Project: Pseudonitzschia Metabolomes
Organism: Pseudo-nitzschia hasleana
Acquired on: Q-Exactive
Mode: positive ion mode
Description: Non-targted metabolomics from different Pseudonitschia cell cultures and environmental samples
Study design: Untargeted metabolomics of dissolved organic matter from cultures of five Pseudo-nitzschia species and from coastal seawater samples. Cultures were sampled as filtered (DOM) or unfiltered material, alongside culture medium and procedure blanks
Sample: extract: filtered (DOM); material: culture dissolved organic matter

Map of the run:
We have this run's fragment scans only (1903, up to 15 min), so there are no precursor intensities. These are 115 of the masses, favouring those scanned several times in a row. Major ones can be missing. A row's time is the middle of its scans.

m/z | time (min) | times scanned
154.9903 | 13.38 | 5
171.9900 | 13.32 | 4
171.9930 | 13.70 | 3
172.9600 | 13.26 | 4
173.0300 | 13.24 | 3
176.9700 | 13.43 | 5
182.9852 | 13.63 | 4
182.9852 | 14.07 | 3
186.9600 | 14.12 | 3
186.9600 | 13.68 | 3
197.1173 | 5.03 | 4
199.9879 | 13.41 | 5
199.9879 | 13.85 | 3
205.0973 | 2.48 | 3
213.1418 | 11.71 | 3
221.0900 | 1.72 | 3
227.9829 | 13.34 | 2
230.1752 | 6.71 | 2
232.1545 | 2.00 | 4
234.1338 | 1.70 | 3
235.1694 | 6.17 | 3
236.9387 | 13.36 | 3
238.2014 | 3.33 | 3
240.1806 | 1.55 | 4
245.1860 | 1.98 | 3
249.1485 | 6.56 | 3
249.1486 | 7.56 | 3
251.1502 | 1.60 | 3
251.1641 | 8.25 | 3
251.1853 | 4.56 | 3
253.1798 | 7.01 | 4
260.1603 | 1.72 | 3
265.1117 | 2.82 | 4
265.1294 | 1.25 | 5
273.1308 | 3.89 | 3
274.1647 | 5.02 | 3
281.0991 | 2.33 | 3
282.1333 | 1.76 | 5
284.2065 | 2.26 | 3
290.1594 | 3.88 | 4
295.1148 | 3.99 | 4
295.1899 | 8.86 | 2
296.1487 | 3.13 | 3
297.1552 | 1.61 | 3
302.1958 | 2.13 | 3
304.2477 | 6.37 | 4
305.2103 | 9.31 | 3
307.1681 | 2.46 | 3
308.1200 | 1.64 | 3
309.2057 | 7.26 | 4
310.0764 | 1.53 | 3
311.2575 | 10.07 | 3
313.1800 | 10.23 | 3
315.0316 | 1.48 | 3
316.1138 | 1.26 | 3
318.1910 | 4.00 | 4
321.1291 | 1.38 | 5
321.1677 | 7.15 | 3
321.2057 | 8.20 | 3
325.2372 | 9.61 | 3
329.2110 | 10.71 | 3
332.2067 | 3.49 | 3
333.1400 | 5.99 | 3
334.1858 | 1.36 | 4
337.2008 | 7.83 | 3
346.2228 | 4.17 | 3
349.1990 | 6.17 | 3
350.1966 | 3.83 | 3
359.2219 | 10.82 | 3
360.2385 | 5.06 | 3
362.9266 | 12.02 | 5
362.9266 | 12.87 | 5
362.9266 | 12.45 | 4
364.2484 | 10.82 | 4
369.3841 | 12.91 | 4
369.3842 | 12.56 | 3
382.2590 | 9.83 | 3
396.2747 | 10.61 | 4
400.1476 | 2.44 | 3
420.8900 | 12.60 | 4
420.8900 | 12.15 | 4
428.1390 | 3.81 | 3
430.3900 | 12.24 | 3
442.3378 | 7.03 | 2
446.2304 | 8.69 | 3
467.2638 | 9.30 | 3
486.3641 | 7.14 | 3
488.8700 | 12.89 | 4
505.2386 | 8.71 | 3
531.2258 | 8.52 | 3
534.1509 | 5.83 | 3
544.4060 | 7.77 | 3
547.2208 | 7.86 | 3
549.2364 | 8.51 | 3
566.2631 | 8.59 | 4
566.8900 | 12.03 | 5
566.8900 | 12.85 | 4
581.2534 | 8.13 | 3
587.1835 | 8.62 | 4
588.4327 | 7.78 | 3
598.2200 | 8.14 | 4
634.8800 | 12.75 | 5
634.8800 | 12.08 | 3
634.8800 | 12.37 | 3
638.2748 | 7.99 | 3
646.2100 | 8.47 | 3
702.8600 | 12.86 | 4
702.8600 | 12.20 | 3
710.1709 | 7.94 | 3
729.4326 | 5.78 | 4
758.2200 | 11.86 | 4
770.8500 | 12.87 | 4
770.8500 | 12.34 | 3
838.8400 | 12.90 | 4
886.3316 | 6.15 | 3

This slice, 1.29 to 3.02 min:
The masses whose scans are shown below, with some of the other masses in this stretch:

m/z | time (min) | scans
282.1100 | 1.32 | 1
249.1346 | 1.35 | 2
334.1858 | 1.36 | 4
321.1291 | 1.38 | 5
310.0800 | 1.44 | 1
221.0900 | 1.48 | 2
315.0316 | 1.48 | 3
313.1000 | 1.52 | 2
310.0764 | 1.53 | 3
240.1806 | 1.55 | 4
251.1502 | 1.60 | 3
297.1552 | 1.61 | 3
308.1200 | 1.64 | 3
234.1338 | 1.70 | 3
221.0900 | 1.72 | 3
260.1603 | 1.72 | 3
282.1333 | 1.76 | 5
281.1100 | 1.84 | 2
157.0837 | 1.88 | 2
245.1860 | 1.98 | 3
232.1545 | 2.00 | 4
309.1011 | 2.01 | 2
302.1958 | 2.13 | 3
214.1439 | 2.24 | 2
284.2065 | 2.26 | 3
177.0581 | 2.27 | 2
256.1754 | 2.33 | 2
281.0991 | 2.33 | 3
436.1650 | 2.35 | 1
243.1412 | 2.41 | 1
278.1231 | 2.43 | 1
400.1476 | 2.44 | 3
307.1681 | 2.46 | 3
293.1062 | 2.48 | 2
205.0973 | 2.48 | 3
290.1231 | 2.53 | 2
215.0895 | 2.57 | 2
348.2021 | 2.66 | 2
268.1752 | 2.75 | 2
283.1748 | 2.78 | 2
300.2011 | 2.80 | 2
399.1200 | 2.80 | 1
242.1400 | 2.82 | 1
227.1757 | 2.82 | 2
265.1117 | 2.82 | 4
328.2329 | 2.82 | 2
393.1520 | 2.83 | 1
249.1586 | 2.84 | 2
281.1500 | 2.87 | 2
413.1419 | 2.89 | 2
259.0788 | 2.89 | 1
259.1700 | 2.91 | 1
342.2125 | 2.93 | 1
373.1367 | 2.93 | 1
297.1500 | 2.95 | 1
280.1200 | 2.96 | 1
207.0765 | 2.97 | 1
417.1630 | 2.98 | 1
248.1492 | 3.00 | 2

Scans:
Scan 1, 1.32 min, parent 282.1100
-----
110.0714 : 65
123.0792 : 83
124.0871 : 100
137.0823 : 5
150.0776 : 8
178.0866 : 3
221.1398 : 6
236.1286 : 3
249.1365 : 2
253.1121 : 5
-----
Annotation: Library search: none. No confident formula. Small ions: 150.0776 C6H8N5+, 124.0871 C6H10N3+, 110.0714 C5H8N3+.

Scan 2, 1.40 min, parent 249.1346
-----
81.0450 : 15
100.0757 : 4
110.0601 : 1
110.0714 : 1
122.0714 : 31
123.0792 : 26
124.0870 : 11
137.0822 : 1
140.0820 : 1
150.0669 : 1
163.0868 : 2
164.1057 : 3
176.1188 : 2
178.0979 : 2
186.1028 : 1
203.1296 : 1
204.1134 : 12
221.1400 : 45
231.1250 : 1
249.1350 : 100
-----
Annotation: C12H17N4O2+; most likely C12H16N4O2 as [M+H]+. No structure assigned. Confidence 0.85. Likely class: Diazines.
Peak assignments:
  249.1350 = C12H17N4O2+ precursor
  204.1134 = C11H14N3O+ (loss of CH3NO)
  178.0979 = C9H12N3O+ (loss of C3H5NO)
  124.0870 = C6H10N3+
  123.0792 = C6H9N3+•
  122.0714 = C6H8N3+
  100.0757 = C5H10NO+
  81.0450 = C4H5N2+
Structure candidates for C12H16N4O2 [M+H]+, most likely first:
  CC(=CC=CO)N(C=O)Cc1cnc(C)nc1N (in silico): 13%
  other: 87%

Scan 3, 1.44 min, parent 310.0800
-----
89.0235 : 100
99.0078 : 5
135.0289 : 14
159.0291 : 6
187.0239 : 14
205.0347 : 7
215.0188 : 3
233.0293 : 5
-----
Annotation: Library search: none. Candidate ion formulas, none certain: C9H17N3O7P+, score 0.34. Small ions: 159.0291 C6H7O5+, 89.0235 C3H5O3+.

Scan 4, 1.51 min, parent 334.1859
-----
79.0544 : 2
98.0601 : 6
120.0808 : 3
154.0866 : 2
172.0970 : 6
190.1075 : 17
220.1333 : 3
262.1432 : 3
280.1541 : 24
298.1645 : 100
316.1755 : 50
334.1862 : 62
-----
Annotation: C15H28NO7+; most likely C15H27NO7 as [M+H]+. No structure assigned. Confidence 0.91.
Peak assignments:
  334.1862 = C15H28NO7+ precursor
  316.1755 = C15H26NO6+ (loss of H2O)
  298.1645 = C15H24NO5+ (loss of 2 H2O)
  280.1541 = C15H22NO4+ (loss of 3 H2O)
  190.1075 = C8H16NO4+
  172.0970 = C8H14NO3+
  98.0601 = C5H8NO+

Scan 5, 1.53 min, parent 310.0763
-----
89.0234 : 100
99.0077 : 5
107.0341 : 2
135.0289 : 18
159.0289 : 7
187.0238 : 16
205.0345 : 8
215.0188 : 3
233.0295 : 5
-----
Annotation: Tentative composition C10H16NO10+. Confidence 0.61.
Peak assignments:
  233.0295 = C8H9O8+ (loss of C2H7NO2)
  205.0345 = C7H9O7+
  187.0238 = C7H7O6+
  159.0289 = C6H7O5+
  135.0289 = C4H7O5+
  99.0077 = C4H3O3+
  89.0234 = C3H5O3+
Structure candidates for C10H12O10 [M+NH4]+, most likely first:
  CC(=O)OC(CC(=O)OC(CC(=O)O)C(=O)O)C(=O)O (in silico): 6%
  CC(=O)OC(CC(=O)O)C(=O)OC(CC(=O)O)C(=O)O (in silico): 5%
  CC(=O)OC(CC(=O)O)C(=O)OC(=O)C(O)CC(=O)O: 4%
  other: 85%

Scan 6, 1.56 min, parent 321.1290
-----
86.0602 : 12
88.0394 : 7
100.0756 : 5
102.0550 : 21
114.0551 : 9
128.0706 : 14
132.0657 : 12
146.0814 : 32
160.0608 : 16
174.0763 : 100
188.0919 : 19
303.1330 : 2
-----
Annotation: C12H21N2O8+; most likely C12H20N2O8 as [M+H]+. No structure assigned. Confidence 0.99. Likely class: Carboxylic acids and derivatives.
Peak assignments:
  188.0919 = C8H14NO4+
  174.0763 = C7H12NO4+
  160.0608 = C6H10NO4+
  146.0814 = C6H12NO3+
  132.0657 = C5H10NO3+
  128.0706 = C6H10NO2+
  114.0551 = C5H8NO2+
  102.0550 = C4H8NO2+
  100.0756 = C5H10NO+
  88.0394 = C3H6NO2+
  86.0602 = C4H8NO+
Structure candidates for C12H20N2O8 [M+H]+, most likely first:
  COC(=O)CN(CCN(CC(=O)O)CC(=O)OC)CC(=O)O: 15%
  CC(C(=O)O)N(CCN(CC(=O)O)C(C)C(=O)O)CC(=O)O: 7%
  O=C(O)CCN(CCN(CCC(=O)O)CC(=O)O)CC(=O)O: 4%
  other: 74%

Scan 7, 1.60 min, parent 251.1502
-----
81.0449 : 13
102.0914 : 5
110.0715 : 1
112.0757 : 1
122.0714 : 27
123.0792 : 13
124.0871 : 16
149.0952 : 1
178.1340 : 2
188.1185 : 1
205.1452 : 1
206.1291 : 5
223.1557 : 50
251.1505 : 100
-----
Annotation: C12H19N4O2+; most likely C12H18N4O2 as [M+H]+. No structure assigned. Confidence 0.74. Likely class: Diazines.
Peak assignments:
  251.1505 = C12H19N4O2+ precursor
  223.1557 = C11H19N4O+ (loss of CO)
  206.1291 = C11H16N3O+ (loss of CH3NO)
  124.0871 = C6H10N3+
  123.0792 = C6H9N3+•
  122.0714 = C6H8N3+
  102.0914 = C5H12NO+
  81.0449 = C4H5N2+
Structure candidates for C12H18N4O2 [M+H]+, most likely first:
  CC(=CCCO)N(C=O)Cc1cnc(C)nc1N: 19%
  CCC(=O)C(C)N(C=O)Cc1cnc(C)nc1N (in silico): 9%
  other: 72%

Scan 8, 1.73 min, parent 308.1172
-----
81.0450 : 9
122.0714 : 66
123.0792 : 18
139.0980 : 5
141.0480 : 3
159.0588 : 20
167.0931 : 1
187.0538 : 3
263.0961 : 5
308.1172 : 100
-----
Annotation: Ion formula C13H18N5O2S+; adduct and structure open. Confidence 0.91.
Peak assignments:
  308.1172 = C13H18N5O2S+ precursor
  263.0961 = C12H15N4OS+ (loss of CH3NO)
  187.0538 = C7H11N2O2S+
  159.0588 = C6H11N2OS+
  141.0480 = C6H9N2S+
  139.0980 = C6H11N4+
  123.0792 = C6H9N3+•
  122.0714 = C6H8N3+
  81.0450 = C4H5N2+

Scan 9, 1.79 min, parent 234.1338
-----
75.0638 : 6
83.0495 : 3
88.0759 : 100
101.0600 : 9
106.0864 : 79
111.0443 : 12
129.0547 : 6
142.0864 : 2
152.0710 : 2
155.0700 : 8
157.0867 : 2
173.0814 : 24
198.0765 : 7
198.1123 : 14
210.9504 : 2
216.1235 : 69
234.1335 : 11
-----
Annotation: C10H20NO5+; most likely C10H19NO5 as [M+H]+. No structure assigned. Confidence 0.99.
Peak assignments:
  234.1335 = C10H20NO5+ precursor
  216.1235 = C10H18NO4+ (loss of H2O)
  198.1123 = C10H16NO3+ (loss of 2 H2O)
  173.0814 = C8H13O4+ (loss of C2H7NO)
  155.0700 = C8H11O3+
  129.0547 = C6H9O3+
  111.0443 = C6H7O2+
  106.0864 = C4H12NO2+
  101.0600 = C5H9O2+
  88.0759 = C4H10NO+
Structure candidates for C10H19NO5 [M+H]+, most likely first:
  O=C(O)CCCCC(=O)OCCNCCO (in silico): 8%
  6-[bis(2-hydroxyethyl)amino]-6-oxohexanoic acid, O=C(O)CCCCC(=O)N(CCO)CCO (in silico): 4%
  other: 88%

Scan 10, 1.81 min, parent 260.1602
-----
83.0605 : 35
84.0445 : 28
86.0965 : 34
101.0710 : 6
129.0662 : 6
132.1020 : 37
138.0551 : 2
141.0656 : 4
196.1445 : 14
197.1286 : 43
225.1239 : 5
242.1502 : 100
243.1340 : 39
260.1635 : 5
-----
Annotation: C11H22N3O4+; most likely C11H21N3O4 as [M+H]+. No structure assigned. Confidence 0.98. Likely class: Carboxylic acids and derivatives.
Peak assignments:
  260.1635 = C11H22N3O4+ precursor
  243.1340 = C11H19N2O4+ (loss of NH3)
  242.1502 = C11H20N3O3+ (loss of H2O)
  225.1239 = C11H17N2O3+ (loss of H2O + NH3)
  197.1286 = C10H17N2O2+ (loss of CH5NO2)
  196.1445 = C10H18N3O+ (loss of CH2O2 + H2O)
  132.1020 = C6H14NO2+
  129.0662 = C5H9N2O2+
  101.0710 = C4H9N2O+
  86.0965 = C5H12N+
  84.0445 = C4H6NO+
  83.0605 = C4H7N2+
Structure candidates for C11H21N3O4 [M+H]+, most likely first:
  Gln-Ile, CCC(C)C(NC(=O)C(N)CCC(N)=O)C(=O)O: 10%
  Gln-Leu, CC(C)CC(NC(=O)C(N)CCC(N)=O)C(=O)O: 6%
  other: 84%

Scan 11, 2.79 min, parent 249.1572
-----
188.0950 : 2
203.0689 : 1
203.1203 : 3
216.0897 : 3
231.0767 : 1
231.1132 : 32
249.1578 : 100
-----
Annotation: Ion formula C12H22N2NaO2+; adduct and structure open. Another ion of the same compound would help confirm this.

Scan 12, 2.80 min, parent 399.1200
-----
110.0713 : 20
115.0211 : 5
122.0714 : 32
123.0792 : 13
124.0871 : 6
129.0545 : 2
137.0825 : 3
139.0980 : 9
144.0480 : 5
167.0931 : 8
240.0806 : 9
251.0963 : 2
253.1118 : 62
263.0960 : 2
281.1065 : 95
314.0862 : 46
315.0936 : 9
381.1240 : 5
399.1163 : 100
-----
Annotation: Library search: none. No confident formula. Small ions: 167.0931 C7H11N4O+, 139.0980 C6H11N4+, 124.0871 C6H10N3+, 122.0714 C6H8N3+, 110.0713 C5H8N3+.

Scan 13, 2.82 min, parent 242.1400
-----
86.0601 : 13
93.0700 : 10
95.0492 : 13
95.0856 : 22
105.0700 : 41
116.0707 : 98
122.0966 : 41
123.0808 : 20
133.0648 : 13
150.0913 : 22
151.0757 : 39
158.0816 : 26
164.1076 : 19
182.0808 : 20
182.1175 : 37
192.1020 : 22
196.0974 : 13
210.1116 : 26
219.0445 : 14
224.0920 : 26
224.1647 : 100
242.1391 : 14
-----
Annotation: Ion formula C12H20NO4+; adduct and structure open. Confidence 0.91.
Peak assignments:
  242.1391 = C12H20NO4+ precursor
  196.0974 = C10H14NO3+ (loss of C2H6O)
  192.1020 = C11H14NO2+
  182.1175 = C10H16NO2+ (loss of C2H4O2)
  182.0808 = C9H12NO3+ (loss of C3H8O)
  164.1076 = C10H14NO+ (loss of C2H6O3)
  158.0816 = C7H12NO3+ (loss of C5H8O)
  151.0757 = C9H11O2+ (loss of C3H9NO2)
  150.0913 = C9H12NO+ (loss of C3H8O3)
  133.0648 = C9H9O+
  123.0808 = C8H11O+
  122.0966 = C8H12N+
  116.0707 = C5H10NO2+
  105.0700 = C8H9+
  95.0856 = C7H11+
  95.0492 = C6H7O+
  93.0700 = C7H9+
  86.0601 = C4H8NO+

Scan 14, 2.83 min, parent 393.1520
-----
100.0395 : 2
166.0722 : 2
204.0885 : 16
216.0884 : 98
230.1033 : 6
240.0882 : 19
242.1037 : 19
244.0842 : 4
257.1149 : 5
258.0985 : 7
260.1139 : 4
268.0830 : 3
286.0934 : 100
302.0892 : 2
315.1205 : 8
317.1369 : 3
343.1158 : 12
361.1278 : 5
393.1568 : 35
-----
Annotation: Tentative composition C16H21N6O6+. Confidence 0.61.
Peak assignments:
  393.1568 = C16H21N6O6+ precursor
  343.1158 = C15H15N6O4+
  315.1205 = C14H15N6O3+ (loss of C2H6O3)
  286.0934 = C13H12N5O3+
  258.0985 = C12H12N5O2+
  257.1149 = C12H13N6O+
  242.1037 = C12H12N5O+
  240.0882 = C12H10N5O+
  216.0884 = C10H10N5O+
  204.0885 = C9H10N5O+
Structure candidates for C16H20N6O6 [M+H]+, most likely first:
  COC(=O)NC(C(=O)OC)C(O)Cc1c(C)nc2n(C)c3nc[nH]c3c(=O)n12: 25%
  COC(Cc1c(C)nc2n(C)c3nc[nH]c3c(=O)n12)C(NC(=O)CO)C(=O)O (in silico): 3%
  other: 72%

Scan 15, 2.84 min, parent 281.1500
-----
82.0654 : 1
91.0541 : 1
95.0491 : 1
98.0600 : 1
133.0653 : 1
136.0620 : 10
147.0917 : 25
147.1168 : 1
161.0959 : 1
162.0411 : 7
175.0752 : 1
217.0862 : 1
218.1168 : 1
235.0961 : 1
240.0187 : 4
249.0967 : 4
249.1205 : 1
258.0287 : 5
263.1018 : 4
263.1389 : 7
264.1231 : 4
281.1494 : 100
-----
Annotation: Tentative composition C14H21N2O4+. A better scan would help confirm this. Confidence 0.87.
Peak assignments:
  281.1494 = C14H21N2O4+ precursor
  264.1231 = C14H18NO4+ (loss of NH3)
  263.1389 = C14H19N2O3+ (loss of H2O)
  235.0961 = C13H15O4+ (loss of CH6N2)
  217.0862 = C13H13O3+
  175.0752 = C11H11O2+
  161.0959 = C11H13O+
  147.0917 = C9H11N2+
  133.0653 = C9H9O+
  95.0491 = C6H7O+
  82.0654 = C5H8N+

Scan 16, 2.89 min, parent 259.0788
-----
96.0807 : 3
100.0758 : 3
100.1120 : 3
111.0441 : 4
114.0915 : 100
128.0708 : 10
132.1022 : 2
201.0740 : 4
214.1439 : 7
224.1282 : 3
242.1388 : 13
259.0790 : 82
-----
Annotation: Tentative composition C9H16NaO7+. Another ion of the same compound would help confirm this. Much of the strong signal is not assigned to this ion.

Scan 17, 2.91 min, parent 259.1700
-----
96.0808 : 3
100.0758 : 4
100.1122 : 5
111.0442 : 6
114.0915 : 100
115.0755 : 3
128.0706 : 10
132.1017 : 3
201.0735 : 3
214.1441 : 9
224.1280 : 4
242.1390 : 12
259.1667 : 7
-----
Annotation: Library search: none. No confident formula. Small ions: 111.0442 C6H7O2+, 100.1122 C6H14N+.

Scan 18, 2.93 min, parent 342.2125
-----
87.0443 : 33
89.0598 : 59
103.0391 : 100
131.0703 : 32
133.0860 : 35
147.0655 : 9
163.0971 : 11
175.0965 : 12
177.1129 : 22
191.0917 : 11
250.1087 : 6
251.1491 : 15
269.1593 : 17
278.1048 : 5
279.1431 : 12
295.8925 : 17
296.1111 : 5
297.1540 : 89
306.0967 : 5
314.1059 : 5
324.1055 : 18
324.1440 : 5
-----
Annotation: [M+NH4]+ of C14H28O8; a weak lead is CCOC(=O)COCCOCCOCCOCCOCCO or something close to it. Confidence 0.51.
Peak assignments:
  297.1540 = C12H25O8+ (loss of C2H7N)
  269.1593 = C11H25O7+ (loss of C3H7NO)
  251.1491 = C11H23O6+ (loss of C3H9NO2)
  177.1129 = C8H17O4+
  175.0965 = C8H15O4+
  163.0971 = C7H15O4+
  147.0655 = C6H11O4+
  133.0860 = C6H13O3+
  131.0703 = C6H11O3+
  103.0391 = C4H7O3+
  89.0598 = C4H9O2+
  87.0443 = C4H7O2+
Structure candidates for C14H28O8 [M+NH4]+, most likely first:
  CCOC(=O)COCCOCCOCCOCCOCCO: 42%
  other: 58%

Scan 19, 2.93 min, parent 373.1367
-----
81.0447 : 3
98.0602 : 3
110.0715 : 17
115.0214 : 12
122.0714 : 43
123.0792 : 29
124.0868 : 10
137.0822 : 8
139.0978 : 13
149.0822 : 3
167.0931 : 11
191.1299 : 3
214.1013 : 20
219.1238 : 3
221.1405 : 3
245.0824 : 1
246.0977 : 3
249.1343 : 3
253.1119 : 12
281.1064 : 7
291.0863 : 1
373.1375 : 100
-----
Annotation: Tentative composition C17H22N2NaO6+. Another ion of the same compound would help confirm this.

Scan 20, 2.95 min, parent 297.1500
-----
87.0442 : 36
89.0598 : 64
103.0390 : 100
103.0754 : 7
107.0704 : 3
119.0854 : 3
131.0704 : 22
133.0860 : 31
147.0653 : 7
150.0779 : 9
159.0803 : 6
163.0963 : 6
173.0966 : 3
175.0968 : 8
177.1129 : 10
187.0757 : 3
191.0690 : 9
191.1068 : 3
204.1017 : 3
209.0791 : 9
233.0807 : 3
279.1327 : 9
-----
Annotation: Likely magnesium adduct ion: MgC10H24N3O4Na+. Confidence 0.57.

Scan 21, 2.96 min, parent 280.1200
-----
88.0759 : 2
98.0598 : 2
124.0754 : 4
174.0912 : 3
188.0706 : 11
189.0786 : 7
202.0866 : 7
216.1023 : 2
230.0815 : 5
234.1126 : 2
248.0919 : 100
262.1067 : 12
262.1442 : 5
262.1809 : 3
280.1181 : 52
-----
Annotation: C14H18NO5+; most likely C14H17NO5 as [M+H]+. No structure assigned. Confidence 0.73.
Peak assignments:
  280.1181 = C14H18NO5+ precursor
  262.1067 = C14H16NO4+ (loss of H2O)
  248.0919 = C13H14NO4+ (loss of CH4O)
  230.0815 = C13H12NO3+
  202.0866 = C12H12NO2+ (loss of C2H6O3)
  188.0706 = C11H10NO2+ (loss of C3H8O3)
  124.0754 = C7H10NO+

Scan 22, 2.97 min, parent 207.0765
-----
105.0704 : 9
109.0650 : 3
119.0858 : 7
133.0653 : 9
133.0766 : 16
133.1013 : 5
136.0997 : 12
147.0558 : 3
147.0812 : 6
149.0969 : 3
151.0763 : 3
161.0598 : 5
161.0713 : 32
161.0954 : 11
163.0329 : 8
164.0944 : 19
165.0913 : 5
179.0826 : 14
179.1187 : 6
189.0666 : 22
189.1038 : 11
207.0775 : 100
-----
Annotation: Tentative composition C10H11N2O3+. Another ion of the same compound would help confirm this. Confidence 0.90.
Peak assignments:
  207.0775 = C10H11N2O3+ precursor
  189.0666 = C10H9N2O2+ (loss of H2O)
  179.0826 = C9H11N2O2+ (loss of CO)
  161.0713 = C9H9N2O+ (loss of CH2O2)
  151.0763 = C9H11O2+ (loss of CN2O)
  147.0558 = C8H7N2O+ (loss of C2H4O2)
  133.0766 = C8H9N2+ (loss of C2H2O3)
  133.0653 = C9H9O+ (loss of CH2N2O2)
  119.0858 = C9H11+ (loss of CN2O3)
  109.0650 = C7H9O+ (loss of C3H2N2O2)
  105.0704 = C8H9+

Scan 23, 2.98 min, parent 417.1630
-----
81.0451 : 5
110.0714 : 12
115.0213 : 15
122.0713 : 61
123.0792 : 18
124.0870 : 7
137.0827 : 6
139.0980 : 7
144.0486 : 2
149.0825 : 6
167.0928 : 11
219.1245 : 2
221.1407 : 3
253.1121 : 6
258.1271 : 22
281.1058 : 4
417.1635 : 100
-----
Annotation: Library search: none. No confident formula. Small ions: 167.0928 C7H11N4O+, 149.0825 C7H9N4+, 139.0980 C6H11N4+, 137.0827 C6H9N4+, 124.0870 C6H10N3+, 122.0713 C6H8N3+, 110.0714 C5H8N3+, 81.0451 C4H5N2+.

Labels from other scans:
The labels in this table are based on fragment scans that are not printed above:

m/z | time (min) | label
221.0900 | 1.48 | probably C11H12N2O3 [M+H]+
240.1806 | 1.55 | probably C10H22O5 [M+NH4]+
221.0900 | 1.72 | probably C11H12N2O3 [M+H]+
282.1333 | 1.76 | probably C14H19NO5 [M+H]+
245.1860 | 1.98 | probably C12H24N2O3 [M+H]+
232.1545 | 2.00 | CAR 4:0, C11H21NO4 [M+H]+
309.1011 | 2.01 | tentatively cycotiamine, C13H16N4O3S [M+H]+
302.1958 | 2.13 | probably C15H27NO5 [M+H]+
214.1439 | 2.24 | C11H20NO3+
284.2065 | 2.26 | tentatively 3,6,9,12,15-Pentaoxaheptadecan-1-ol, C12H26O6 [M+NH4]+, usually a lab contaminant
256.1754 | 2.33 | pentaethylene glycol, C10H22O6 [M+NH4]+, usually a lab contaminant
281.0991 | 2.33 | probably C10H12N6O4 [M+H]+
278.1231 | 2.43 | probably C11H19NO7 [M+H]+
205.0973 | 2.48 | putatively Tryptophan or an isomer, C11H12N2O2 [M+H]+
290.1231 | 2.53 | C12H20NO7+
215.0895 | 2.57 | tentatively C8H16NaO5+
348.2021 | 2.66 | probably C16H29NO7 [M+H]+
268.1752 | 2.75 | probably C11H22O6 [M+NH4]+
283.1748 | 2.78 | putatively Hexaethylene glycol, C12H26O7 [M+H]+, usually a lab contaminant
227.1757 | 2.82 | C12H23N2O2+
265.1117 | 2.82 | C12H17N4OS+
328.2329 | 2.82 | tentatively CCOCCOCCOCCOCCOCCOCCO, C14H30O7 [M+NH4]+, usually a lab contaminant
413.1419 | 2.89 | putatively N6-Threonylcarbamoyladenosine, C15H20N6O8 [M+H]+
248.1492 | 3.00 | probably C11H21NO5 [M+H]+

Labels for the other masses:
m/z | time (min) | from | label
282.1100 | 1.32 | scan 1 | unknown
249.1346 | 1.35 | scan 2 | probably C12H16N4O2 [M+H]+
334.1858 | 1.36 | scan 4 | probably C15H27NO7 [M+H]+
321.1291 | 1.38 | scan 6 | probably C12H20N2O8 [M+H]+
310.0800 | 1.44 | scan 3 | unknown
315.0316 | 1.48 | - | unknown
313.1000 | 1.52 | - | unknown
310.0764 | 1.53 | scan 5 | tentatively C10H16NO10+
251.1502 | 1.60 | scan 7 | probably C12H18N4O2 [M+H]+
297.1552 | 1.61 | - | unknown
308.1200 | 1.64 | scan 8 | C13H18N5O2S+
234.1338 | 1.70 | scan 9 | probably C10H19NO5 [M+H]+
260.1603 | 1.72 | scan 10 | probably C11H21N3O4 [M+H]+
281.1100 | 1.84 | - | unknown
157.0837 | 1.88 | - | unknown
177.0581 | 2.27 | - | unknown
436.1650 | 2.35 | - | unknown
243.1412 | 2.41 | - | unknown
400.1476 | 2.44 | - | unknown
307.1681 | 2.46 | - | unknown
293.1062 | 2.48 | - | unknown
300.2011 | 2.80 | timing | probably [M+NH4]+ of the molecule that gives 283.1748 (putatively Hexaethylene glycol), usually a lab contaminant
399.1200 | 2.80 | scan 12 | unknown
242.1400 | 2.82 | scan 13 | C12H20NO4+
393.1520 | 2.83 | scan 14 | tentatively C16H21N6O6+
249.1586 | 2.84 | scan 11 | probably C12H22N2NaO2+
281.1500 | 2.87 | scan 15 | tentatively C14H21N2O4+
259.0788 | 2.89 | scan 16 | tentatively C9H16NaO7+ (the spectrum may be mixed)
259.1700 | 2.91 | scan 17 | unknown
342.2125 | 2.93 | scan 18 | tentatively CCOC(=O)COCCOCCOCCOCCOCCO or an isomer, C14H28O8 [M+NH4]+, usually a lab contaminant
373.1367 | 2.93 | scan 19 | tentatively C17H22N2NaO6+
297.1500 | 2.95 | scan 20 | probably a magnesium adduct ion
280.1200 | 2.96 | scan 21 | probably C14H17NO5 [M+H]+
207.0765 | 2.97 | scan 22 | tentatively C10H11N2O3+
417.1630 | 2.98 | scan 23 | unknown

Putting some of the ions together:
- At 2.78 min, 2 masses probably come from one molecule, putatively Hexaethylene glycol (C12H26O7), usually a lab contaminant: 283.1748 [M+H]+ and 300.2011 [M+NH4]+.